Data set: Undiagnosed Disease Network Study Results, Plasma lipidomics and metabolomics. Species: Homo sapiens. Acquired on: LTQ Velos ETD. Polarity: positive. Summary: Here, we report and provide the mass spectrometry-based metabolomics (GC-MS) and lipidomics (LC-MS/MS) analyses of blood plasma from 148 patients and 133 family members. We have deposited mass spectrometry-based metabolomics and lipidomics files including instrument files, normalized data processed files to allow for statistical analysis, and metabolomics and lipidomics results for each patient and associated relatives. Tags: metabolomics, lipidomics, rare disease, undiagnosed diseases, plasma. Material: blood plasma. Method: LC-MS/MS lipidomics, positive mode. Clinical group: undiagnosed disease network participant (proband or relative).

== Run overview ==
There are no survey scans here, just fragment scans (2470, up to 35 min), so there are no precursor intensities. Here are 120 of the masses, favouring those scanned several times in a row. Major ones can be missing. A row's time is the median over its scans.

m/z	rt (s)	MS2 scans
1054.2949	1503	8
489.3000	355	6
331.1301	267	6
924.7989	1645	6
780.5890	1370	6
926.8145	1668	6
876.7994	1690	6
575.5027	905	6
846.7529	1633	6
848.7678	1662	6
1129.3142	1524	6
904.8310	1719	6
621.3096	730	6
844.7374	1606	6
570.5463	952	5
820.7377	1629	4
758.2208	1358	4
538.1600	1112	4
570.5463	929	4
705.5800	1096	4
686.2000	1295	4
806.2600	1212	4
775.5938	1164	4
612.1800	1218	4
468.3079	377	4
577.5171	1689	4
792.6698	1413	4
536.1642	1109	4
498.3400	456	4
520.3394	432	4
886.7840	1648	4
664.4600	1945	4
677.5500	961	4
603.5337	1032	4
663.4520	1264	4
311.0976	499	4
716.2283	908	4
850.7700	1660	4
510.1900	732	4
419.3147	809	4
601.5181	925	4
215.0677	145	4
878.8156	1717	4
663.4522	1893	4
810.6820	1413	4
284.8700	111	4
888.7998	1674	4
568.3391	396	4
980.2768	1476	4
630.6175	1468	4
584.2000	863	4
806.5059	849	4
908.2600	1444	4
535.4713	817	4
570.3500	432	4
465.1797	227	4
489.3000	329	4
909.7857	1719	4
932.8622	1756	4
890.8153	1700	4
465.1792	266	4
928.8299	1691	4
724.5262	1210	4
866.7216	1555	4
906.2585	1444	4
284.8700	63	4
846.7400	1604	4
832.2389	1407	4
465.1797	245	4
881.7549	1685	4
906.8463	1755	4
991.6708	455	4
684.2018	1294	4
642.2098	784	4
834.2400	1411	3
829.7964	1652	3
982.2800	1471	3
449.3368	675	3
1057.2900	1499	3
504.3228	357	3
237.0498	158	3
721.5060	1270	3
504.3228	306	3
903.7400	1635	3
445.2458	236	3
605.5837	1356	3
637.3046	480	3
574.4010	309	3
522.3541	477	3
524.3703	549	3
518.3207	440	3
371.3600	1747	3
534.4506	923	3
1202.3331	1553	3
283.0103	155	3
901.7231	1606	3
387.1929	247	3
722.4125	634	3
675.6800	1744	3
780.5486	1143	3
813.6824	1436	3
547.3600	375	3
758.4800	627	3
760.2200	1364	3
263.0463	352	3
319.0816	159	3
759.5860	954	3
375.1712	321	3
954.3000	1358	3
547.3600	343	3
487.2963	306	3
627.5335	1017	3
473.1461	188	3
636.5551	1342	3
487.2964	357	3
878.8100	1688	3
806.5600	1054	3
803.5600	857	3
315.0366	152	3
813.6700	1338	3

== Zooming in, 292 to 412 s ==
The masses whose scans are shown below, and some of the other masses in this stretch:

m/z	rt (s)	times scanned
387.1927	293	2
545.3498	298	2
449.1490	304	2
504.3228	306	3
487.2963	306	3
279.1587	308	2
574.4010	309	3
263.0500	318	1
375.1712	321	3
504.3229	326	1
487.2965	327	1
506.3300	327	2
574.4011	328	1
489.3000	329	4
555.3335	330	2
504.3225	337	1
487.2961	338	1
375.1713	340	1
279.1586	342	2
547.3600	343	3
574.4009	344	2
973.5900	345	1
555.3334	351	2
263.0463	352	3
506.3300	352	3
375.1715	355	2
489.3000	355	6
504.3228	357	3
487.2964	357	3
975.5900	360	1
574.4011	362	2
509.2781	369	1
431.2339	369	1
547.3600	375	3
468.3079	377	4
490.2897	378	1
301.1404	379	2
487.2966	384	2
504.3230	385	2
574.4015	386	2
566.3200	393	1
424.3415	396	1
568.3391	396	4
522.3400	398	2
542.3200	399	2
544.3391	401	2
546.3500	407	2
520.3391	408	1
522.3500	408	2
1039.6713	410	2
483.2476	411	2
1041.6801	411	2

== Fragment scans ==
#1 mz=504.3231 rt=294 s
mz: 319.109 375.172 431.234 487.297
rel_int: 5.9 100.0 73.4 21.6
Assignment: Tentative composition C29H47NO4P+. Estimated probability 0.59.
Candidates for C29H43O4P [M+NH4]+, with the chance of each: CC(C)(C)c1cc2c(c(C(C)(C)C)c1)OP(=O)(O)Oc1c(cc(C(C)(C)C)cc1C(C)(C)C)C2 47%; other 53%
Assigned peaks: 487.297: C29H44O4P+; 431.234: C25H36O4P+; 375.172: C21H28O4P+; 319.109: C17H20O4P+

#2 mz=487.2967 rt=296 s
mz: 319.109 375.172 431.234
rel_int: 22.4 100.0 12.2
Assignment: Tentatively CC(C)(C)c1cc2c(c(C(C)(C)C)c1)OP(=O)(O)Oc1c(cc(C(C)(C)C)cc1C(C)(C)C)C2 (C29H43O4P, [M+H]+). Estimated probability 0.54. Likely class: Organic phosphoric acids and derivatives.
Candidates for C29H43O4P [M+H]+, with the chance of each: CC(C)(C)c1cc2c(c(C(C)(C)C)c1)OP(=O)(O)Oc1c(cc(C(C)(C)C)cc1C(C)(C)C)C2 54%; CC(C)(C)c1ccc2c(C(C)(C)C)c1Cc1c(C(C)(C)C)ccc(c1C(C)(C)C)OP(=O)(O)O2 4%; COP1(=O)Oc2c(cc(C(C)(C)C)cc2C(C)(C)C)-c2cc(C(C)(C)C)cc(C(C)(C)C)c2O1 4%; CC(C)(C)c1cc2c(c(C(C)(C)C)c1)Cc1c(cc(C(C)(C)C)cc1C(C)(C)C)OP(=O)(O)O2 4%; other 34%
Assigned peaks: 431.234: C25H36O4P+; 375.172: C21H28O4P+; 319.109: C17H20O4P+

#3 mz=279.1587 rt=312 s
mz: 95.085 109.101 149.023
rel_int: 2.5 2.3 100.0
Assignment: Tentatively Dibutyl phthalate, CCCCOC(=O)c1ccccc1C(=O)OCCCC or a related isomer (C16H22O4, [M+H]+). Estimated probability 0.52. Likely class: Benzene and substituted derivatives.
Assigned peaks: 149.023: C8H5O3+

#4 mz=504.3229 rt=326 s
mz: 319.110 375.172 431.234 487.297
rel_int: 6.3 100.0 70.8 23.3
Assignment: Tentative composition C29H47NO4P+. Estimated probability 0.59.
Candidates for C29H43O4P [M+NH4]+, with the chance of each: CC(C)(C)c1cc2c(c(C(C)(C)C)c1)OP(=O)(O)Oc1c(cc(C(C)(C)C)cc1C(C)(C)C)C2 47%; other 53%
Assigned peaks: 487.297: C29H44O4P+; 431.234: C25H36O4P+; 375.172: C21H28O4P+; 319.110: C17H20O4P+

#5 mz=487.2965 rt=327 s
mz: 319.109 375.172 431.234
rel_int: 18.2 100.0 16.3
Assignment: Tentatively CC(C)(C)c1cc2c(c(C(C)(C)C)c1)OP(=O)(O)Oc1c(cc(C(C)(C)C)cc1C(C)(C)C)C2 (C29H43O4P, [M+H]+). Estimated probability 0.54. Likely class: Organic phosphoric acids and derivatives.
Candidates for C29H43O4P [M+H]+, with the chance of each: CC(C)(C)c1cc2c(c(C(C)(C)C)c1)OP(=O)(O)Oc1c(cc(C(C)(C)C)cc1C(C)(C)C)C2 54%; CC(C)(C)c1ccc2c(C(C)(C)C)c1Cc1c(C(C)(C)C)ccc(c1C(C)(C)C)OP(=O)(O)O2 4%; COP1(=O)Oc2c(cc(C(C)(C)C)cc2C(C)(C)C)-c2cc(C(C)(C)C)cc(C(C)(C)C)c2O1 4%; CC(C)(C)c1cc2c(c(C(C)(C)C)c1)Cc1c(cc(C(C)(C)C)cc1C(C)(C)C)OP(=O)(O)O2 4%; other 34%
Assigned peaks: 431.234: C25H36O4P+; 375.172: C21H28O4P+; 319.109: C17H20O4P+

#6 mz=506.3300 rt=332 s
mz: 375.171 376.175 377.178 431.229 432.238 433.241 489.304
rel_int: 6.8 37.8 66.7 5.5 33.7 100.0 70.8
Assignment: Mass differences fit NH3 to 489.304. Candidate ion formulas, none certain: C29H48NO4S+ 0.20.

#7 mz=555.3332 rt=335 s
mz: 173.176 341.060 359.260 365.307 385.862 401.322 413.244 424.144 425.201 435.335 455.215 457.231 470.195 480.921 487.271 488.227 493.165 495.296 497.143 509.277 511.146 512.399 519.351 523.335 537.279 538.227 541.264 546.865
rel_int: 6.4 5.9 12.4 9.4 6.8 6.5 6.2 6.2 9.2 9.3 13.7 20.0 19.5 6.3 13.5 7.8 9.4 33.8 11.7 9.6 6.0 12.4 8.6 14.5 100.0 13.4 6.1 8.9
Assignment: Mass differences fit C5H8 to 487.271. Low-mass fragments fit 173.176 C8H21N4+.

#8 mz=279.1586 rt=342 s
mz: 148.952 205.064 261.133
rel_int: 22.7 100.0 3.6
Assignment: Composition C16H23O4+; not identified further. A better scan would help confirm this. Some main peaks are unassigned, so the spectrum may be mixed.

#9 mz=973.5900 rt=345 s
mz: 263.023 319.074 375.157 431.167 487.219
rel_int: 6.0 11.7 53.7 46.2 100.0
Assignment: Tentative composition C58H87O8P2+. This ion alone may not settle the call. Estimated probability 0.50.
Assigned peaks: 263.023: C9H13O5P2+

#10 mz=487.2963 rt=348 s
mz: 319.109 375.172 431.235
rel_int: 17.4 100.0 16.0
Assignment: Tentatively CC(C)(C)c1cc2c(c(C(C)(C)C)c1)OP(=O)(O)Oc1c(cc(C(C)(C)C)cc1C(C)(C)C)C2 (C29H43O4P, [M+H]+). Estimated probability 0.53. Likely class: Organic phosphoric acids and derivatives.
Candidates for C29H43O4P [M+H]+, with the chance of each: CC(C)(C)c1cc2c(c(C(C)(C)C)c1)OP(=O)(O)Oc1c(cc(C(C)(C)C)cc1C(C)(C)C)C2 53%; CC(C)(C)c1ccc2c(C(C)(C)C)c1Cc1c(C(C)(C)C)ccc(c1C(C)(C)C)OP(=O)(O)O2 4%; COP1(=O)Oc2c(cc(C(C)(C)C)cc2C(C)(C)C)-c2cc(C(C)(C)C)cc(C(C)(C)C)c2O1 4%; CC(C)(C)c1cc2c(c(C(C)(C)C)c1)Cc1c(cc(C(C)(C)C)cc1C(C)(C)C)OP(=O)(O)O2 4%; other 35%
Assigned peaks: 431.235: C25H36O4P+; 375.172: C21H28O4P+; 319.109: C17H20O4P+

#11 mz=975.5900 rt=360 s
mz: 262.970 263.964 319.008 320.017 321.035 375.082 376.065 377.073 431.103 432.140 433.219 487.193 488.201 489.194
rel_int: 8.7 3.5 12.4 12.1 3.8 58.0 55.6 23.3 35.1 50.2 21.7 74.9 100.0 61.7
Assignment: Tentative composition C58H87O8P2+. The selected precursor is its M+2 isotope peak.

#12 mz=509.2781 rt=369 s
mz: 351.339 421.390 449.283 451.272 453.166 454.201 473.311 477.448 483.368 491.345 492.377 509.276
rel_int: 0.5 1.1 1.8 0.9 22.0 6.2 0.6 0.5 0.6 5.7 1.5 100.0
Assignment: Composition C29H43NaO4P+; not identified further. This ion alone may not settle the call.

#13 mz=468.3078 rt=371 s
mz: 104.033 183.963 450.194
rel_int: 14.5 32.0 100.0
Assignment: Composition C22H47NO7P+; not identified further. A better scan would help confirm this. Some main peaks are unassigned, so the spectrum may be mixed.

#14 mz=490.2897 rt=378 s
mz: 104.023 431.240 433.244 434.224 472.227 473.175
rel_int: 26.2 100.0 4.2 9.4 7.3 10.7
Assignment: Tentative composition C22H46NNaO7P+. Estimated probability 0.62.

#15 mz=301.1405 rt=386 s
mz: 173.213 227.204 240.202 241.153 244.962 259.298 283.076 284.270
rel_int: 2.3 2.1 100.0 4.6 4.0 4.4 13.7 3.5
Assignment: Composition C16H22NaO4+; not identified further. This ion alone may not settle the call.

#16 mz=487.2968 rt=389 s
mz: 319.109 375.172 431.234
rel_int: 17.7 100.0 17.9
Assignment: Tentatively CC(C)(C)c1cc2c(c(C(C)(C)C)c1)OP(=O)(O)Oc1c(cc(C(C)(C)C)cc1C(C)(C)C)C2 (C29H43O4P, [M+H]+). Estimated probability 0.54. Likely class: Organic phosphoric acids and derivatives.
Candidates for C29H43O4P [M+H]+, with the chance of each: CC(C)(C)c1cc2c(c(C(C)(C)C)c1)OP(=O)(O)Oc1c(cc(C(C)(C)C)cc1C(C)(C)C)C2 54%; CC(C)(C)c1ccc2c(C(C)(C)C)c1Cc1c(C(C)(C)C)ccc(c1C(C)(C)C)OP(=O)(O)O2 4%; COP1(=O)Oc2c(cc(C(C)(C)C)cc2C(C)(C)C)-c2cc(C(C)(C)C)cc(C(C)(C)C)c2O1 4%; CC(C)(C)c1cc2c(c(C(C)(C)C)c1)Cc1c(cc(C(C)(C)C)cc1C(C)(C)C)OP(=O)(O)O2 4%; other 34%
Assigned peaks: 431.234: C25H36O4P+; 375.172: C21H28O4P+; 319.109: C17H20O4P+

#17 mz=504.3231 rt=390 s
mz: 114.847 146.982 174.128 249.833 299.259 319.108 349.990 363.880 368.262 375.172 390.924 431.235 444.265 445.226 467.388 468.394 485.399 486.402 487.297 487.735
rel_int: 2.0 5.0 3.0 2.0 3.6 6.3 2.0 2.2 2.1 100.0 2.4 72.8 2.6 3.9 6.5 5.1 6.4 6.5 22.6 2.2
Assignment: Elutes with scan 16, and together they fit one molecule, C29H43O4P, as [M+H]+ there and [M+NH4]+ here. The ion is then C29H47NO4P+.
Candidates for C29H43O4P [M+NH4]+, with the chance of each: CC(C)(C)c1cc2c(c(C(C)(C)C)c1)OP(=O)(O)Oc1c(cc(C(C)(C)C)cc1C(C)(C)C)C2 47%; other 53%
Assigned peaks: 487.297: C29H44O4P+; 431.235: C25H36O4P+; 375.172: C21H28O4P+

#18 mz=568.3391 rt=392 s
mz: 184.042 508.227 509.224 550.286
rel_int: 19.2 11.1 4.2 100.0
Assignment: Composition C30H51NO7P+; not identified further. A better scan would help confirm this. Some main peaks are unassigned, so the spectrum may be mixed.

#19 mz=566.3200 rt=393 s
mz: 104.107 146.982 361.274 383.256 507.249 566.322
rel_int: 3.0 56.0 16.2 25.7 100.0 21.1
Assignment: Likely the lipid LPC 20:4 (C28H50NO7P, [M+Na]+). Estimated probability 0.85.
Assigned peaks: 566.322: C28H50NNaO7P+ precursor; 507.249: C25H41NaO7P+; 361.274: C23H37O3+; 146.982: C2H5NaO4P+

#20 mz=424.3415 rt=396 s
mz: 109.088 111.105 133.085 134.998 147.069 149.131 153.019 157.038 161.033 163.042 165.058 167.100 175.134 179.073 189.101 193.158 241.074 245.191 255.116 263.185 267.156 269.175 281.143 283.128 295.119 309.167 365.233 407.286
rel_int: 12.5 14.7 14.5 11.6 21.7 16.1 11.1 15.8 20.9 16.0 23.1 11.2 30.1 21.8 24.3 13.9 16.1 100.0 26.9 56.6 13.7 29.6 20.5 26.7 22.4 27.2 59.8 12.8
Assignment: Tentative composition C25H46NO4+.

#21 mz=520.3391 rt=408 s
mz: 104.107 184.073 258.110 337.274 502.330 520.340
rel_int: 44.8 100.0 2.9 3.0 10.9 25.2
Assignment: lysophosphatidylcholine; LPC 18:2; C26H50NO7P; [M+H]+.
Assigned peaks: 520.340: C26H51NO7P+ precursor; 502.330: C26H49NO6P+; 184.073: C5H15NO4P+; 104.107: C5H14NO+

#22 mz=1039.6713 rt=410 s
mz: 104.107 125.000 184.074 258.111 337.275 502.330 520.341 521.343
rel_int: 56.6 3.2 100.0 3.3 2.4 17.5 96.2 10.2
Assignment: Appears at about the same time as scan 21, and the two masses fit one molecule, C26H50NO7P, as [M+H]+ there and [2M+H]+ here. So this ion is probably C52H101N2O14P2+.
Assigned peaks: 184.074: C5H15NO4P+; 104.107: C5H14NO+

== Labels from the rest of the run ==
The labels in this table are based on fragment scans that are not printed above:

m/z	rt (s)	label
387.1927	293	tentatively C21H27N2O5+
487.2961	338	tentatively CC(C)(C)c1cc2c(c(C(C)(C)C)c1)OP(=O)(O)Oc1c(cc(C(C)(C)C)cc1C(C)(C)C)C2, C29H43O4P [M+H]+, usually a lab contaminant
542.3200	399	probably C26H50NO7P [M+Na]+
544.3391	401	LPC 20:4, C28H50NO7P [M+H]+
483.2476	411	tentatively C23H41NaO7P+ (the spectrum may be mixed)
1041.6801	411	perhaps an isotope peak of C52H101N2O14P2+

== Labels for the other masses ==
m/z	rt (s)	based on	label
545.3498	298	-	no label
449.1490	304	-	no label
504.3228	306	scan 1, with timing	probably [M+NH4]+ of the molecule that gives 487.2963 (C29H43O4P), usually a lab contaminant
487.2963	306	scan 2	tentatively CC(C)(C)c1cc2c(c(C(C)(C)C)c1)OP(=O)(O)Oc1c(cc(C(C)(C)C)cc1C(C)(C)C)C2, C29H43O4P [M+H]+, usually a lab contaminant
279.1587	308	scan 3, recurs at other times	tentatively Dibutyl phthalate or an isomer, C16H22O4 [M+H]+, usually a lab contaminant (perhaps background, or a peak's tail)
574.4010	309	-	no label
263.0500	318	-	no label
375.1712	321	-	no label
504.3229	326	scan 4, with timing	probably [M+NH4]+ of the molecule that gives 487.2965 (C29H43O4P), usually a lab contaminant
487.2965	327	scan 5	tentatively CC(C)(C)c1cc2c(c(C(C)(C)C)c1)OP(=O)(O)Oc1c(cc(C(C)(C)C)cc1C(C)(C)C)C2, C29H43O4P [M+H]+, usually a lab contaminant
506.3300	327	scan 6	no label
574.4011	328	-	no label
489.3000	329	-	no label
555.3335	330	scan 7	no label
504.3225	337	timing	probably [M+NH4]+ of the molecule that gives 487.2961 (C29H43O4P), usually a lab contaminant
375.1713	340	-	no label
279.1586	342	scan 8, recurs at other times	probably C16H23O4+ (the spectrum may be mixed) (perhaps background, or a peak's tail)
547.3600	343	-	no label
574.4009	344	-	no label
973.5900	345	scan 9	tentatively C58H87O8P2+
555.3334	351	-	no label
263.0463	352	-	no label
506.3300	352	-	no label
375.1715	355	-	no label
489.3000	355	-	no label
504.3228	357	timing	probably [M+NH4]+ of the molecule that gives 487.2964 (C29H43O4P), usually a lab contaminant
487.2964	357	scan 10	tentatively CC(C)(C)c1cc2c(c(C(C)(C)C)c1)OP(=O)(O)Oc1c(cc(C(C)(C)C)cc1C(C)(C)C)C2, C29H43O4P [M+H]+, usually a lab contaminant
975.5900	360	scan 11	perhaps an isotope peak of C58H87O8P2+
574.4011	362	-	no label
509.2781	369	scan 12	probably C29H43NaO4P+
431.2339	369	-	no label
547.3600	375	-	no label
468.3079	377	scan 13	probably C22H47NO7P+ (the spectrum may be mixed)
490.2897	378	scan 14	tentatively C22H46NNaO7P+
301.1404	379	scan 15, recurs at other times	probably C16H22NaO4+ (perhaps background, or a peak's tail)
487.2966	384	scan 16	tentatively CC(C)(C)c1cc2c(c(C(C)(C)C)c1)OP(=O)(O)Oc1c(cc(C(C)(C)C)cc1C(C)(C)C)C2, C29H43O4P [M+H]+, usually a lab contaminant
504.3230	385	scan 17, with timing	probably [M+NH4]+ of the molecule that gives 487.2966 (C29H43O4P), usually a lab contaminant
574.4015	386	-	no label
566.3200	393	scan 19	likely LPC 20:4, C28H50NO7P [M+Na]+
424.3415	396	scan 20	tentatively C25H46NO4+
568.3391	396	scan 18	probably C30H51NO7P+ (the spectrum may be mixed)
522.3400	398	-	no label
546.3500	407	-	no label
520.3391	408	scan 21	LPC 18:2, C26H50NO7P [M+H]+
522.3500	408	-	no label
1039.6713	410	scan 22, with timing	probably [2M+H]+ of the molecule that gives 520.3391 (LPC 18:2)

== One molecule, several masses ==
- At 306 s, 2 masses probably come from one molecule, tentatively CC(C)(C)c1cc2c(c(C(C)(C)C)c1)OP(=O)(O)Oc1c(cc(C(C)(C)C)cc1C(C)(C)C)C2 (C29H43O4P), usually a lab contaminant: 487.2963 [M+H]+ and 504.3228 [M+NH4]+.
- At 327 s, 2 masses probably come from one molecule, tentatively CC(C)(C)c1cc2c(c(C(C)(C)C)c1)OP(=O)(O)Oc1c(cc(C(C)(C)C)cc1C(C)(C)C)C2 (C29H43O4P), usually a lab contaminant: 487.2965 [M+H]+ and 504.3229 [M+NH4]+.
- At 338 s, 2 masses probably come from one molecule, tentatively CC(C)(C)c1cc2c(c(C(C)(C)C)c1)OP(=O)(O)Oc1c(cc(C(C)(C)C)cc1C(C)(C)C)C2 (C29H43O4P), usually a lab contaminant: 487.2961 [M+H]+ and 504.3225 [M+NH4]+.
- At 357 s, 2 masses probably come from one molecule, tentatively CC(C)(C)c1cc2c(c(C(C)(C)C)c1)OP(=O)(O)Oc1c(cc(C(C)(C)C)cc1C(C)(C)C)C2 (C29H43O4P), usually a lab contaminant: 487.2964 [M+H]+ and 504.3228 [M+NH4]+.
- At 384 s, 2 masses probably come from one molecule, tentatively CC(C)(C)c1cc2c(c(C(C)(C)C)c1)OP(=O)(O)Oc1c(cc(C(C)(C)C)cc1C(C)(C)C)C2 (C29H43O4P), usually a lab contaminant: 487.2966 [M+H]+ and 504.3230 [M+NH4]+.
- At 408 s, 2 masses probably come from one molecule, LPC 18:2 (C26H50NO7P): 520.3391 [M+H]+ and 1039.6713 [2M+H]+.